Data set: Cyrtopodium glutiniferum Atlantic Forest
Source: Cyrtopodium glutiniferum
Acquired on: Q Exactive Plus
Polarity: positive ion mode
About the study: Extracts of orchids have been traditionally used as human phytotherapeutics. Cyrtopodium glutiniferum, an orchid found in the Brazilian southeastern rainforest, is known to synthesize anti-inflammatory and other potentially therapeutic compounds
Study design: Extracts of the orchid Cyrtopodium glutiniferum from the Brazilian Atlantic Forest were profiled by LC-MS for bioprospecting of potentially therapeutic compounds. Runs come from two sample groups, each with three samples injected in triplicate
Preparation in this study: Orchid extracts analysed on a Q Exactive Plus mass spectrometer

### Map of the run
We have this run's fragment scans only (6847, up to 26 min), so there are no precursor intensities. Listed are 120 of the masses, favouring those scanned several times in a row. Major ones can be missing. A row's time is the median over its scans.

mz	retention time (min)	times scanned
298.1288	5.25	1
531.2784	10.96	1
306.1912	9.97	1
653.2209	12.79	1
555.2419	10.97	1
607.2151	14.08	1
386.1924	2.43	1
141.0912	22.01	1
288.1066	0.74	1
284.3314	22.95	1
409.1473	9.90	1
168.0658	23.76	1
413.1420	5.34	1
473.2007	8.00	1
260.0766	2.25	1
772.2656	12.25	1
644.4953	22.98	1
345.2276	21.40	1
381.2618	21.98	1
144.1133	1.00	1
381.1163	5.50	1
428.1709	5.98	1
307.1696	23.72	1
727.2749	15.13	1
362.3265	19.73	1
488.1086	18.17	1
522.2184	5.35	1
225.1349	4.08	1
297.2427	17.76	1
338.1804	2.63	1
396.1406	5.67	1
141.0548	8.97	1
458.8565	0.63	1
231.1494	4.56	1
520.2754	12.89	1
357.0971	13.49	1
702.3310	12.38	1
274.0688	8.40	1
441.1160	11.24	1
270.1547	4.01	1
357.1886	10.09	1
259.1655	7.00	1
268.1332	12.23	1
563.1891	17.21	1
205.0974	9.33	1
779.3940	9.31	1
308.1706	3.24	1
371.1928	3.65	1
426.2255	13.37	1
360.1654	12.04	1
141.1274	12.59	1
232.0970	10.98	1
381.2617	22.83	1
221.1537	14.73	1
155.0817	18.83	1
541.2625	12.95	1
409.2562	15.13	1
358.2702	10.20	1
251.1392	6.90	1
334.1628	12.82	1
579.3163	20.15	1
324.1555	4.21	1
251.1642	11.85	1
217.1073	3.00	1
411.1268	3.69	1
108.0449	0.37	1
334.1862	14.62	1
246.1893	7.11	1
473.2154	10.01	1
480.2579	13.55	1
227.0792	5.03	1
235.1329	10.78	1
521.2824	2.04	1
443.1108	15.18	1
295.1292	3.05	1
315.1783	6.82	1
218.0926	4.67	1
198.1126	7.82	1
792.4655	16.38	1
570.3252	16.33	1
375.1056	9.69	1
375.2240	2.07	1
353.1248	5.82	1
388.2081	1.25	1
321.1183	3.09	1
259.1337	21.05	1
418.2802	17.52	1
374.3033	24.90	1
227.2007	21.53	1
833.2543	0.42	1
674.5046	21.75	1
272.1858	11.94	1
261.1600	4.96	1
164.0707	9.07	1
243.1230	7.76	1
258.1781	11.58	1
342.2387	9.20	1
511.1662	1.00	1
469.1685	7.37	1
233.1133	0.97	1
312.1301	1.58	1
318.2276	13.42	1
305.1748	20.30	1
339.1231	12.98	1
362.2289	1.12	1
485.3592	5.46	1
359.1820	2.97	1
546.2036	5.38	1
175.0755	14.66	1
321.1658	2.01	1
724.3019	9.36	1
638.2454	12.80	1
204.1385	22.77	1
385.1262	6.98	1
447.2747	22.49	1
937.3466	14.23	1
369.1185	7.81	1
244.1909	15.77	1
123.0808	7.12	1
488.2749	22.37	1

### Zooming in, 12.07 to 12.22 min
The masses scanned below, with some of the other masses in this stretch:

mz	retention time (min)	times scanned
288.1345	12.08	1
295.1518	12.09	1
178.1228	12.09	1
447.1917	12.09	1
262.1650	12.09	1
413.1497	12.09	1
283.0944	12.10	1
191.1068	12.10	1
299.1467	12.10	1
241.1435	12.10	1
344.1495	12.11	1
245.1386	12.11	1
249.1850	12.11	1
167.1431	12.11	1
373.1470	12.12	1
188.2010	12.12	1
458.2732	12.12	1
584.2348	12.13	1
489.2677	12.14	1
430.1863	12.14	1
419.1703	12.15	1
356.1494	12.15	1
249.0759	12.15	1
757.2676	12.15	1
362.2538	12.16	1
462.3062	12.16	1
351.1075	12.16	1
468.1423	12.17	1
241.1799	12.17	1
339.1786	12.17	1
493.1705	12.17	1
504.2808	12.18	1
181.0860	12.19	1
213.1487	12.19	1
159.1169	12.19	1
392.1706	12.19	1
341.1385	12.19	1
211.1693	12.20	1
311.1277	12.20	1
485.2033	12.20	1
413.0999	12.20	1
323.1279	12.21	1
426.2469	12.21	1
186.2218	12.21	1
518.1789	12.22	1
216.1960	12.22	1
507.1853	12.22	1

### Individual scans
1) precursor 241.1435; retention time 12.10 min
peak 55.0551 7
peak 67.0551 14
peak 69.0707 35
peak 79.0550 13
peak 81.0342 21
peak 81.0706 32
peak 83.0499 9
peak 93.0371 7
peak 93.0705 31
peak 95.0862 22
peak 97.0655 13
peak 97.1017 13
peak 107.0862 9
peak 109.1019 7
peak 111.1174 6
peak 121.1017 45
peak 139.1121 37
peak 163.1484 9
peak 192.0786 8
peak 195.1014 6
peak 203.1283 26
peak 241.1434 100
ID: Composition C13H21O4+; not identified further.
Peaks:
- 55.0551: C4H7+ loss of C9H14O4
- 67.0551: C5H7+ loss of C8H14O4
- 69.0707: C5H9+ loss of C8H12O4
- 79.0550: C6H7+ loss of C7H14O4
- 81.0342: C5H5O+ loss of C8H16O3
- 81.0706: C6H9+ loss of C7H12O4
- 83.0499: C5H7O+ loss of C8H14O3
- 93.0705: C7H9+ loss of C6H12O4
- 95.0862: C7H11+ loss of C6H10O4
- 97.0655: C6H9O+ loss of C7H12O3
- 97.1017: C7H13+ loss of C6H8O4
- 107.0862: C8H11+ loss of C5H10O4
- 109.1019: C8H13+ loss of C5H8O4
- 111.1174: C8H15+ loss of C5H6O4
- 121.1017: C9H13+ loss of C4H8O4
- 139.1121: C9H15O+ loss of C4H6O3
- 163.1484: C12H19+ loss of CH2O4
- 203.1283: C10H19O4+ loss of C3H2
- 241.1434: precursor

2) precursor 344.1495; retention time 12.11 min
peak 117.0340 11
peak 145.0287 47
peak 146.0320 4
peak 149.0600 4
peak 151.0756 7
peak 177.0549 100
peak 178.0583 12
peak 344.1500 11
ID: C19H21NO5, seen as [M+H]+. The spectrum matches n-feruloyl-3-methoxytyramine, COc1cc(C=CC(O)=NCCc2ccc(O)c(OC)c2)ccc1O (MSI level 2).
Peaks:
- 117.0340: C8H5O+
- 145.0287: C9H5O2+ loss of C10H17NO3
- 149.0600: C9H9O2+ loss of C10H13NO3
- 151.0756: C9H11O2+ loss of C10H11NO3
- 177.0549: C10H9O3+ loss of C9H13NO2
- 344.1500: precursor

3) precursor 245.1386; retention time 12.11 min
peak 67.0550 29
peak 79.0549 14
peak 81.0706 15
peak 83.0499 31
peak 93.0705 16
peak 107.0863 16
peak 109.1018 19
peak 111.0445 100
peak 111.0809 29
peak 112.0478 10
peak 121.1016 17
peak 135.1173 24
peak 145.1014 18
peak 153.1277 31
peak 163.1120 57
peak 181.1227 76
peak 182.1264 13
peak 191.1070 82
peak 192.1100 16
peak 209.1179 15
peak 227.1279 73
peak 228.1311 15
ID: C12H21O5+; most likely C12H20O5 as [M+H]+. No structure assigned.
Peaks:
- 67.0550: C5H7+ loss of C7H14O5
- 79.0549: C6H7+ loss of C6H14O5
- 81.0706: C6H9+ loss of C6H12O5
- 83.0499: C5H7O+ loss of C7H14O4
- 93.0705: C7H9+ loss of C5H12O5
- 107.0863: C8H11+ loss of C4H10O5
- 109.1018: C8H13+ loss of C4H8O5
- 111.0445: C6H7O2+ loss of C6H14O3
- 111.0809: C7H11O+ loss of C5H10O4
- 121.1016: C9H13+ loss of C3H8O5
- 135.1173: C10H15+ loss of C2H6O5
- 145.1014: C11H13+
- 153.1277: C10H17O+ loss of C2H4O4
- 163.1120: C11H15O+
- 181.1227: C11H17O2+ loss of CH2O2 + H2O
- 191.1070: C12H15O2+ loss of 3 H2O
- 209.1179: C12H17O3+ loss of 2 H2O
- 227.1279: C12H19O4+ loss of H2O
Structure candidates for C12H20O5 [M+H]+, most likely first:
- 4-Oxododecanedioic acid, O=C(O)CCCCCCCC(=O)CCC(=O)O: 18%
- something else: 82%

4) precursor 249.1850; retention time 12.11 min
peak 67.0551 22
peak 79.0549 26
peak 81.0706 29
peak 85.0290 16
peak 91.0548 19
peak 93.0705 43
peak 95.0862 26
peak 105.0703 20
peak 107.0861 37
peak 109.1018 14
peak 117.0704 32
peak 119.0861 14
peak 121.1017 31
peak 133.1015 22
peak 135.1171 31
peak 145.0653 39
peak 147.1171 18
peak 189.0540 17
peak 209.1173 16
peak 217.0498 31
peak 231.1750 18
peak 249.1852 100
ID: Composition C16H25O2+; not identified further.
Peaks:
- 67.0551: C5H7+ loss of C11H18O2
- 79.0549: C6H7+ loss of C10H18O2
- 81.0706: C6H9+ loss of C10H16O2
- 85.0290: C4H5O2+ loss of C12H20
- 91.0548: C7H7+ loss of C9H18O2
- 93.0705: C7H9+ loss of C9H16O2
- 95.0862: C7H11+ loss of C9H14O2
- 105.0703: C8H9+ loss of C8H16O2
- 107.0861: C8H11+ loss of C8H14O2
- 109.1018: C8H13+ loss of C8H12O2
- 117.0704: C9H9+ loss of C7H16O2
- 119.0861: C9H11+ loss of C7H14O2
- 121.1017: C9H13+ loss of C7H12O2
- 133.1015: C10H13+ loss of C6H12O2
- 135.1171: C10H15+ loss of C6H10O2
- 147.1171: C11H15+ loss of C5H10O2
- 231.1750: C16H23O+ loss of H2O
- 249.1852: precursor

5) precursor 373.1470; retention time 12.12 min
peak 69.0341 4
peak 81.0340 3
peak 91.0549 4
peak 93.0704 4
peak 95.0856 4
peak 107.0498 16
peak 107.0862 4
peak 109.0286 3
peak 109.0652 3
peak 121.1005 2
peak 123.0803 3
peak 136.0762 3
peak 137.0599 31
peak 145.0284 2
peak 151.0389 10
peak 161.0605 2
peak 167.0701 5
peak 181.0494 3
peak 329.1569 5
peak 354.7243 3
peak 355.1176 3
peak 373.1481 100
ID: Ion formula probably C15H26NaO9+. Another ion of the same compound would help confirm this.
Peaks:
- 69.0341: C4H5O+
- 81.0340: C5H5O+
- 91.0549: C7H7+
- 93.0704: C7H9+
- 95.0856: C7H11+
- 107.0498: C7H7O+
- 107.0862: C8H11+
- 109.0286: C6H5O2+
- 109.0652: C7H9O+
- 123.0803: C8H11O+
- 137.0599: C8H9O2+
- 145.0284: C9H5O2+
- 151.0389: C8H7O3+
- 161.0605: C10H9O2+
- 167.0701: C9H11O3+
- 181.0494: C9H9O4+
- 373.1481: precursor

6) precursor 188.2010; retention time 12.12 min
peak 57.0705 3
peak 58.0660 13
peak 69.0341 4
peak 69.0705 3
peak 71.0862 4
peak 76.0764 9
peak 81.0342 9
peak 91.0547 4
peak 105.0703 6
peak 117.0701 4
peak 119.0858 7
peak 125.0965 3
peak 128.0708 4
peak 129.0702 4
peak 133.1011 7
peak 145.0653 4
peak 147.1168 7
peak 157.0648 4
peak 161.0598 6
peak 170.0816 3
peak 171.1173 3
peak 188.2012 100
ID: Ion formula probably C11H26NO+. The call may need more than this one scan.

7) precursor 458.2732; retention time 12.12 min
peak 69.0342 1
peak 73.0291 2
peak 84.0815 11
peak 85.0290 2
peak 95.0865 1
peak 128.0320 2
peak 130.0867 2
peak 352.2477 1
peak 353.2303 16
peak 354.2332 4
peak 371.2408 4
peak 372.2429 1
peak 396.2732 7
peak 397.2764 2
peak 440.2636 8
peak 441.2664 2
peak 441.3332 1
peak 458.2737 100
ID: C21H41NNaO8+; most likely C21H41NO8 as [M+Na]+. No structure assigned.
Peaks:
- 69.0342: C4H5O+
- 73.0291: C3H5O2+
- 84.0815: C5H10N+
- 85.0290: C4H5O2+
- 95.0865: C7H11+
- 128.0320: C3H7NNaO3+
- 130.0867: C6H12NO2+
- 352.2477: C18H35NNaO4+ loss of C3H6O4
- 353.2303: C18H34NaO5+ loss of C3H7NO3
- 396.2732: C20H39NNaO5+ loss of CH2O3
- 440.2636: C21H39NNaO7+ loss of H2O
- 458.2737: precursor

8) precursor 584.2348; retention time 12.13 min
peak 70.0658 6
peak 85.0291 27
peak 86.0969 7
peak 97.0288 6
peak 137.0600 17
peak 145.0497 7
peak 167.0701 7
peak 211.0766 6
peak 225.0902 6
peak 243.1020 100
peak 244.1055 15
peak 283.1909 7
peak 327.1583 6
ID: C27H38NO13+; most likely C27H34O13 as [M+NH4]+. No structure assigned.
Peaks:
- 85.0291: C4H5O2+
- 97.0288: C5H5O2+
- 137.0600: C8H9O2+
- 145.0497: C6H9O4+
- 167.0701: C9H11O3+
- 211.0766: C14H11O2+
- 243.1020: C15H15O3+
- 283.1909: C16H27O4+

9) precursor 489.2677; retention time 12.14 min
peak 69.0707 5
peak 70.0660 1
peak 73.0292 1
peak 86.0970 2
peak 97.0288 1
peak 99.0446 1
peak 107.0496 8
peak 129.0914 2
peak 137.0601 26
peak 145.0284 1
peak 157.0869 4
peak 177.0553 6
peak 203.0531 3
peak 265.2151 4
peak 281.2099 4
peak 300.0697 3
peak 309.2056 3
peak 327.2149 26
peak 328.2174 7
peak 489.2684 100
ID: C22H42NaO10+; most likely C22H42O10 as [M+Na]+. No structure assigned.
Peaks:
- 69.0707: C5H9+
- 73.0292: C3H5O2+
- 97.0288: C5H5O2+
- 99.0446: C5H7O2+
- 107.0496: C7H7O+
- 129.0914: C7H13O2+
- 137.0601: C8H9O2+
- 145.0284: C9H5O2+
- 157.0869: C8H13O3+
- 177.0553: C10H9O3+
- 203.0531: C6H12NaO6+
- 265.2151: C15H30NaO2+
- 281.2099: C15H30NaO3+
- 309.2056: C16H30NaO4+ loss of C6H12O6
- 327.2149: C16H32NaO5+ loss of C6H10O5
- 489.2684: precursor

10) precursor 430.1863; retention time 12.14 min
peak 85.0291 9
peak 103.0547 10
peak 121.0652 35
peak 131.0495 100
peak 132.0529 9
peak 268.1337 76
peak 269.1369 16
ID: C23H28NO7+; most likely C23H27NO7 as [M+H]+. No structure assigned.
Peaks:
- 85.0291: C4H5O2+
- 103.0547: C8H7+
- 121.0652: C8H9O+
- 131.0495: C9H7O+
- 268.1337: C17H18NO2+ loss of C6H10O5
Structure candidates for C23H27NO7 [M+H]+, most likely first:
- O=C(C=Cc1ccccc1)NCCc1ccc(OC2OC(CO)C(O)C(O)C2O)cc1 (in silico): 19%
- something else: 81%

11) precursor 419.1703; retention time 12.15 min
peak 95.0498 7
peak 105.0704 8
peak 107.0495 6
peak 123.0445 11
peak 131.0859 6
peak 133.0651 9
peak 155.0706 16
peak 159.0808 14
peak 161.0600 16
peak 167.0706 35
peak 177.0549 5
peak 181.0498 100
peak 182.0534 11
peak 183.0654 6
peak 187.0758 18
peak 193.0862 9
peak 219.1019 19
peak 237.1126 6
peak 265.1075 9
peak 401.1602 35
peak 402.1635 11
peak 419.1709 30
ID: C22H27O8+; most likely C22H26O8 as [M+H]+. No structure assigned.
Peaks:
- 95.0498: C6H7O+
- 105.0704: C8H9+
- 107.0495: C7H7O+
- 123.0445: C7H7O2+
- 131.0859: C10H11+
- 133.0651: C9H9O+
- 155.0706: C8H11O3+
- 159.0808: C11H11O+
- 161.0600: C10H9O2+
- 167.0706: C9H11O3+
- 177.0549: C10H9O3+
- 181.0498: C9H9O4+
- 183.0654: C9H11O4+
- 187.0758: C12H11O2+
- 193.0862: C11H13O3+
- 219.1019: C13H15O3+
- 237.1126: C13H17O4+ loss of C9H10O4
- 265.1075: C14H17O5+ loss of C8H10O3
- 401.1602: C22H25O7+ loss of H2O
- 419.1709: precursor
Structure candidates for C22H26O8 [M+H]+, most likely first:
- syringaresinol, COc1cc(C2OCC3C(c4cc(OC)c(O)c(OC)c4)OCC23)cc(OC)c1O: 11%
- COc1cc(C(=O)C2COC(c3cc(OC)c(O)c(OC)c3)C2C)cc(OC)c1O (in silico): 5%
- something else: 84%

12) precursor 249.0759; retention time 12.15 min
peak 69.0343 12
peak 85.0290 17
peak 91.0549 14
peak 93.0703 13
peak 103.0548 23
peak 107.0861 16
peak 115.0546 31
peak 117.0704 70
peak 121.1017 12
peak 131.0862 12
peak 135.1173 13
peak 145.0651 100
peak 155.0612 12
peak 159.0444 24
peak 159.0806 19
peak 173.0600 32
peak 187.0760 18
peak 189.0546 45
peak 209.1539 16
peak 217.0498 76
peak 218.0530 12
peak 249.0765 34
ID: Composition C13H13O5+; not identified further.
Peaks:
- 69.0343: C4H5O+ loss of C9H8O4
- 85.0290: C4H5O2+ loss of C9H8O3
- 91.0549: C7H7+ loss of C6H6O5
- 93.0703: C7H9+ loss of C6H4O5
- 103.0548: C8H7+ loss of C5H6O5
- 115.0546: C9H7+ loss of C4H6O5
- 117.0704: C9H9+ loss of C4H4O5
- 131.0862: C10H11+ loss of C3H2O5
- 145.0651: C10H9O+ loss of C3H4O4
- 159.0444: C10H7O2+ loss of C3H6O3
- 159.0806: C11H11O+ loss of C2H2O4
- 173.0600: C11H9O2+ loss of C2H4O3
- 187.0760: C12H11O2+ loss of CH2O3
- 189.0546: C11H9O3+ loss of C2H4O2
- 217.0498: C12H9O4+ loss of CH4O
- 249.0765: precursor

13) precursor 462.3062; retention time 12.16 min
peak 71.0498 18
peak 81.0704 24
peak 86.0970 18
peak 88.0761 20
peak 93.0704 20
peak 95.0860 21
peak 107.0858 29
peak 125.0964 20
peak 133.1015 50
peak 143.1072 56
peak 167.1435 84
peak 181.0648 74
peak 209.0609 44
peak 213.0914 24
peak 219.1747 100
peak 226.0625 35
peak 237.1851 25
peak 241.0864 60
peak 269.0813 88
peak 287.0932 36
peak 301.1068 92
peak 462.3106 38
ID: Ion formula probably C23H44NO8+. The call may need more than this one scan.
Peaks:
- 71.0498: C4H7O+
- 81.0704: C6H9+
- 93.0704: C7H9+
- 95.0860: C7H11+
- 107.0858: C8H11+
- 125.0964: C8H13O+
- 133.1015: C10H13+
- 143.1072: C8H15O2+
- 167.1435: C11H19O+
- 181.0648: C13H9O+
- 209.0609: C14H9O2+
- 213.0914: C14H13O2+
- 219.1747: C15H23O+
- 237.1851: C15H25O2+
- 241.0864: C15H13O3+
- 462.3106: precursor

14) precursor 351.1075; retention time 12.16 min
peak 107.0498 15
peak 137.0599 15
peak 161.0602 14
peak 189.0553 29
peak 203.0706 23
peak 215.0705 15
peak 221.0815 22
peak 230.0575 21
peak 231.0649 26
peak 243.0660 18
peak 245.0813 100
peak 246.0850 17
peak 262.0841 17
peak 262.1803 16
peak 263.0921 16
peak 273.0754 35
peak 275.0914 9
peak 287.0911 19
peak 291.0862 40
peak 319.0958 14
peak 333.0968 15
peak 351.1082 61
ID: C17H19O8+; most likely C17H18O8 as [M+H]+. No structure assigned.
Peaks:
- 107.0498: C7H7O+
- 137.0599: C8H9O2+
- 161.0602: C10H9O2+ loss of C7H10O6
- 189.0553: C11H9O3+ loss of C6H10O5
- 203.0706: C12H11O3+ loss of C5H8O5
- 215.0705: C13H11O3+ loss of C4H8O5
- 221.0815: C12H13O4+ loss of C5H6O4
- 230.0575: C13H10O4+•
- 243.0660: C14H11O4+ loss of C3H8O4
- 245.0813: C14H13O4+ loss of C3H6O4
- 262.0841: C14H14O5+•
- 263.0921: C14H15O5+ loss of C3H4O3
- 351.1082: precursor

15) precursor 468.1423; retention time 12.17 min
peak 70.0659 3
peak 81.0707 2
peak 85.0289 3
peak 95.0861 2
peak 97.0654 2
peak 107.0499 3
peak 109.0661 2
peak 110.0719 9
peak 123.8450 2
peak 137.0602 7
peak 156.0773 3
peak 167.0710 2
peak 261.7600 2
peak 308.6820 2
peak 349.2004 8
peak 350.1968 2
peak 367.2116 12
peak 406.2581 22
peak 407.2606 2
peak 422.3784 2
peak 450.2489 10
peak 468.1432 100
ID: Appears at about the same time as scan 10, and together they fit one molecule, C23H27NO7, as [M+H]+ there and [M+K]+ here. That would make the ion C23H27KNO7+.

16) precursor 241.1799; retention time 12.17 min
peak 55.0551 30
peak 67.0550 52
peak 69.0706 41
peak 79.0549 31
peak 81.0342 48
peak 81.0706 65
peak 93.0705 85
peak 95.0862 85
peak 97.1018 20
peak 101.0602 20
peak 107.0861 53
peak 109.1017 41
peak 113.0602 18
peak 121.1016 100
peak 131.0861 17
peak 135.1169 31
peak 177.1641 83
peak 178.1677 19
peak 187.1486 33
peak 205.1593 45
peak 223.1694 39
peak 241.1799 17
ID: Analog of 2-(7-hydroxy-6-methyloctyl)-2H-furan-5-one (CC(O)C(C)CCCCCC1C=CC(=O)O1); mass difference +14.0157, +CH2. 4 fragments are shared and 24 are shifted. Likely C14H24O3, observed as [M+H]+. The formula is firmer than the structure.
Peaks:
- 55.0551: C4H7+ loss of C10H18O3
- 67.0550: C5H7+ loss of C9H18O3
- 69.0706: C5H9+ loss of C9H16O3
- 79.0549: C6H7+ loss of C8H18O3
- 81.0706: C6H9+ loss of C8H16O3
- 93.0705: C7H9+ loss of C7H16O3
- 95.0862: C7H11+ loss of C7H14O3
- 97.1018: C7H13+ loss of C7H12O3
- 107.0861: C8H11+ loss of C6H14O3
- 109.1017: C8H13+ loss of C6H12O3
- 121.1016: C9H13+ loss of C5H12O3
- 131.0861: C10H11+
- 135.1169: C10H15+ loss of C4H10O3
- 177.1641: C13H21+ loss of CH2O2 + H2O
- 187.1486: C14H19+ loss of 3 H2O
- 205.1593: C14H21O+ loss of 2 H2O
- 223.1694: C14H23O2+ loss of H2O
- 241.1799: precursor

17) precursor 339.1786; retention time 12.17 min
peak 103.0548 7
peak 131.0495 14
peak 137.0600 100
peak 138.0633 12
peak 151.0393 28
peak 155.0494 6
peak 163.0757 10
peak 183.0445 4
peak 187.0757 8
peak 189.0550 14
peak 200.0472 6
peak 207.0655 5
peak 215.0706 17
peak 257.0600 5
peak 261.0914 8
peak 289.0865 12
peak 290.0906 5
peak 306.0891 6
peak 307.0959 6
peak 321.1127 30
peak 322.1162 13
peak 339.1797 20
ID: Fragments with one fitting formula: 151.0393 C8H7O3+, 103.0548 C8H7+.

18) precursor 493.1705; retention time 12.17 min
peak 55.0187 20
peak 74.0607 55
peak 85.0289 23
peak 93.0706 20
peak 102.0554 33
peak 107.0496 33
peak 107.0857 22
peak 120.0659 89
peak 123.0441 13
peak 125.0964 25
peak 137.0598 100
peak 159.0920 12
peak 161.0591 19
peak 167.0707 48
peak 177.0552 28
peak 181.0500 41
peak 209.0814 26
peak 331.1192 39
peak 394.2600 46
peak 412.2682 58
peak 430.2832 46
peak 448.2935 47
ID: Ion formula probably C24H29O11+. This scan alone may not settle the call.
Peaks:
- 55.0187: C3H3O+
- 85.0289: C4H5O2+
- 93.0706: C7H9+
- 107.0496: C7H7O+
- 107.0857: C8H11+
- 123.0441: C7H7O2+
- 125.0964: C8H13O+
- 137.0598: C8H9O2+
- 167.0707: C9H11O3+
- 177.0552: C10H9O3+
- 181.0500: C9H9O4+
- 209.0814: C11H13O4+
- 331.1192: C18H19O6+ loss of C6H10O5

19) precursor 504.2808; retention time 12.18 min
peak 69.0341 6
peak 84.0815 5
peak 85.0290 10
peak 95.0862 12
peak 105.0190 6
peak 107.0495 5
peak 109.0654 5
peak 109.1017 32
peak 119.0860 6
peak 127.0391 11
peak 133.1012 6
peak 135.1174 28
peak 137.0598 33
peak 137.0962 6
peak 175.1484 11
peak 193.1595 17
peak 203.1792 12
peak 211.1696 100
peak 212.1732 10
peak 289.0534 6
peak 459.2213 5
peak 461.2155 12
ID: C24H42NO10+; most likely C24H38O10 as [M+NH4]+. No structure assigned.
Peaks:
- 69.0341: C4H5O+
- 85.0290: C4H5O2+
- 95.0862: C7H11+
- 105.0190: C3H5O4+
- 107.0495: C7H7O+
- 109.0654: C7H9O+
- 109.1017: C8H13+
- 119.0860: C9H11+
- 127.0391: C6H7O3+
- 133.1012: C10H13+
- 135.1174: C10H15+
- 137.0598: C8H9O2+
- 137.0962: C9H13O+
- 175.1484: C13H19+
- 193.1595: C13H21O+
- 211.1696: C13H23O2+

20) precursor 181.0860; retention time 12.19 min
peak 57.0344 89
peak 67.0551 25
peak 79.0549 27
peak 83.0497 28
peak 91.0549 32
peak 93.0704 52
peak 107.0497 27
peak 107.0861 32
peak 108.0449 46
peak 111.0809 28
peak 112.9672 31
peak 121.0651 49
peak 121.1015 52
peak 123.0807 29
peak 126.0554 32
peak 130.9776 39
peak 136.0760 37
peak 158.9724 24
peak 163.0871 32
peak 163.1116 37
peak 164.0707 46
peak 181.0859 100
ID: C10H13O3+; most likely C10H12O3 as [M+H]+. No structure assigned.
Peaks:
- 57.0344: C3H5O+ loss of C7H8O2
- 67.0551: C5H7+ loss of C5H6O3
- 79.0549: C6H7+ loss of C4H6O3
- 83.0497: C5H7O+ loss of C5H6O2
- 91.0549: C7H7+ loss of C3H6O3
- 93.0704: C7H9+ loss of C3H4O3
- 107.0497: C7H7O+ loss of C3H6O2
- 107.0861: C8H11+ loss of C2H2O3
- 111.0809: C7H11O+ loss of C3H2O2
- 121.0651: C8H9O+ loss of C2H4O2
- 123.0807: C8H11O+ loss of C2H2O2
- 181.0859: precursor

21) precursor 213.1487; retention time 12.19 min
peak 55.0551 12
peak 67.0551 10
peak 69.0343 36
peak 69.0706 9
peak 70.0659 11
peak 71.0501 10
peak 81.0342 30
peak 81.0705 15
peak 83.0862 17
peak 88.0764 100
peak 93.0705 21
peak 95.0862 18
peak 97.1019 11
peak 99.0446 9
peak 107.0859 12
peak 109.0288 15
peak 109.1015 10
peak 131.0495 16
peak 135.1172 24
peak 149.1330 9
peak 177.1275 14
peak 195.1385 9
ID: Losses from the precursor: 2 H2O to 177.1275. Fragments with one fitting formula: 149.1330 C11H17+, 135.1172 C10H15+, 109.1015 C8H13+, 107.0859 C8H11+, 99.0446 C5H7O2+, 97.1019 C7H13+, 95.0862 C7H11+, 93.0705 C7H9+, 83.0862 C6H11+, 81.0705 C6H9+, 81.0342 C5H5O+, 69.0706 C5H9+.

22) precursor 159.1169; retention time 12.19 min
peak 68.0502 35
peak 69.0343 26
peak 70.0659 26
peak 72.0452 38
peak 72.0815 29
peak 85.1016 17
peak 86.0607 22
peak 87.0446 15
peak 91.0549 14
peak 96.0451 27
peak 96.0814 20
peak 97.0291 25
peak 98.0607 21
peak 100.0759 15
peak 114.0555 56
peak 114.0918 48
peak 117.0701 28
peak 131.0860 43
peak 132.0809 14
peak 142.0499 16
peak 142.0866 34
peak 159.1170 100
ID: Losses from the precursor: C2H4 to 131.0860, C3H6 to 117.0701, C5H8 to 91.0549. Fragments with one fitting formula: 131.0860 C10H11+, 117.0701 C9H9+, 91.0549 C7H7+, 85.1016 C6H13+. Often a marker: 91.0549 (benzyl or tropylium); isomers are possible.

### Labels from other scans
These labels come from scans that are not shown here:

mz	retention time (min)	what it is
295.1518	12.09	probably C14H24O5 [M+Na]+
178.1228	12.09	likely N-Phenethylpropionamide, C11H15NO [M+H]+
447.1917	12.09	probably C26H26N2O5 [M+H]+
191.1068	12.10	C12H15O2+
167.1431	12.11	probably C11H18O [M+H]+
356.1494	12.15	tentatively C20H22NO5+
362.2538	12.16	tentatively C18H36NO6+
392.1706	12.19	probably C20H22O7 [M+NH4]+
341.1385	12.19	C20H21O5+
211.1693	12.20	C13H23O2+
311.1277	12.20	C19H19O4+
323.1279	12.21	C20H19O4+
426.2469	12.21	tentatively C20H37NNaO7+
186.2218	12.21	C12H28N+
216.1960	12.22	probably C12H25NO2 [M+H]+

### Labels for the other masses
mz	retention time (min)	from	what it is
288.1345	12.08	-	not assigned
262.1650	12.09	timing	probably [M+NH4]+ of the molecule that gives 245.1386 (C12H20O5)
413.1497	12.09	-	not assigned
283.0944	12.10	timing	probably [M+K]+ of the molecule that gives 245.1386 (C12H20O5)
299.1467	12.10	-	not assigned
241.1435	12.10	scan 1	C13H21O4+
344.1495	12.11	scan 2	putatively n-feruloyl-3-methoxytyramine, C19H21NO5 [M+H]+
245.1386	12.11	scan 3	probably C12H20O5 [M+H]+
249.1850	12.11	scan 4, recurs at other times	C16H25O2+ (perhaps background, or a peak's tail)
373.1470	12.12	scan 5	tentatively C15H26NaO9+
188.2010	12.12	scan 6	tentatively C11H26NO+
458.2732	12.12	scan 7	probably C21H41NO8 [M+Na]+
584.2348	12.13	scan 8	probably C27H34O13 [M+NH4]+
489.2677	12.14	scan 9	probably C22H42O10 [M+Na]+
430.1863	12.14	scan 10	probably C23H27NO7 [M+H]+
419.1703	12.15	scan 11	probably C22H26O8 [M+H]+
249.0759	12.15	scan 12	C13H13O5+
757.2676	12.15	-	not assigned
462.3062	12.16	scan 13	tentatively C23H44NO8+
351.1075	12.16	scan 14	probably C17H18O8 [M+H]+
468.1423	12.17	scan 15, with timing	probably [M+K]+ of the molecule that gives 430.1863 (C23H27NO7)
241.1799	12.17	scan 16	probably C14H24O3 [M+H]+
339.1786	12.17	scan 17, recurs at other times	not assigned (perhaps background, or a peak's tail)
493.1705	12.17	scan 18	tentatively C24H29O11+
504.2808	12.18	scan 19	probably C24H38O10 [M+NH4]+
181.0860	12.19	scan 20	probably C10H12O3 [M+H]+
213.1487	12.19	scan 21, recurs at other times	not assigned (perhaps background, or a peak's tail)
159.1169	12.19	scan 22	not assigned
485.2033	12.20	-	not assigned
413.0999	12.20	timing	probably [M+K]+ of the molecule that gives 392.1706 (C20H22O7)
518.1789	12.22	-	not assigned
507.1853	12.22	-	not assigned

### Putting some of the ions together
- At 12.11 min, 3 masses probably come from one molecule, C12H20O5: 245.1386 [M+H]+, 262.1650 [M+NH4]+ and 283.0944 [M+K]+.
- At 12.14 min, 2 masses probably come from one molecule, C23H27NO7: 430.1863 [M+H]+ and 468.1423 [M+K]+.
- At 12.19 min, 2 masses probably come from one molecule, C20H22O7: 392.1706 [M+NH4]+ and 413.0999 [M+K]+.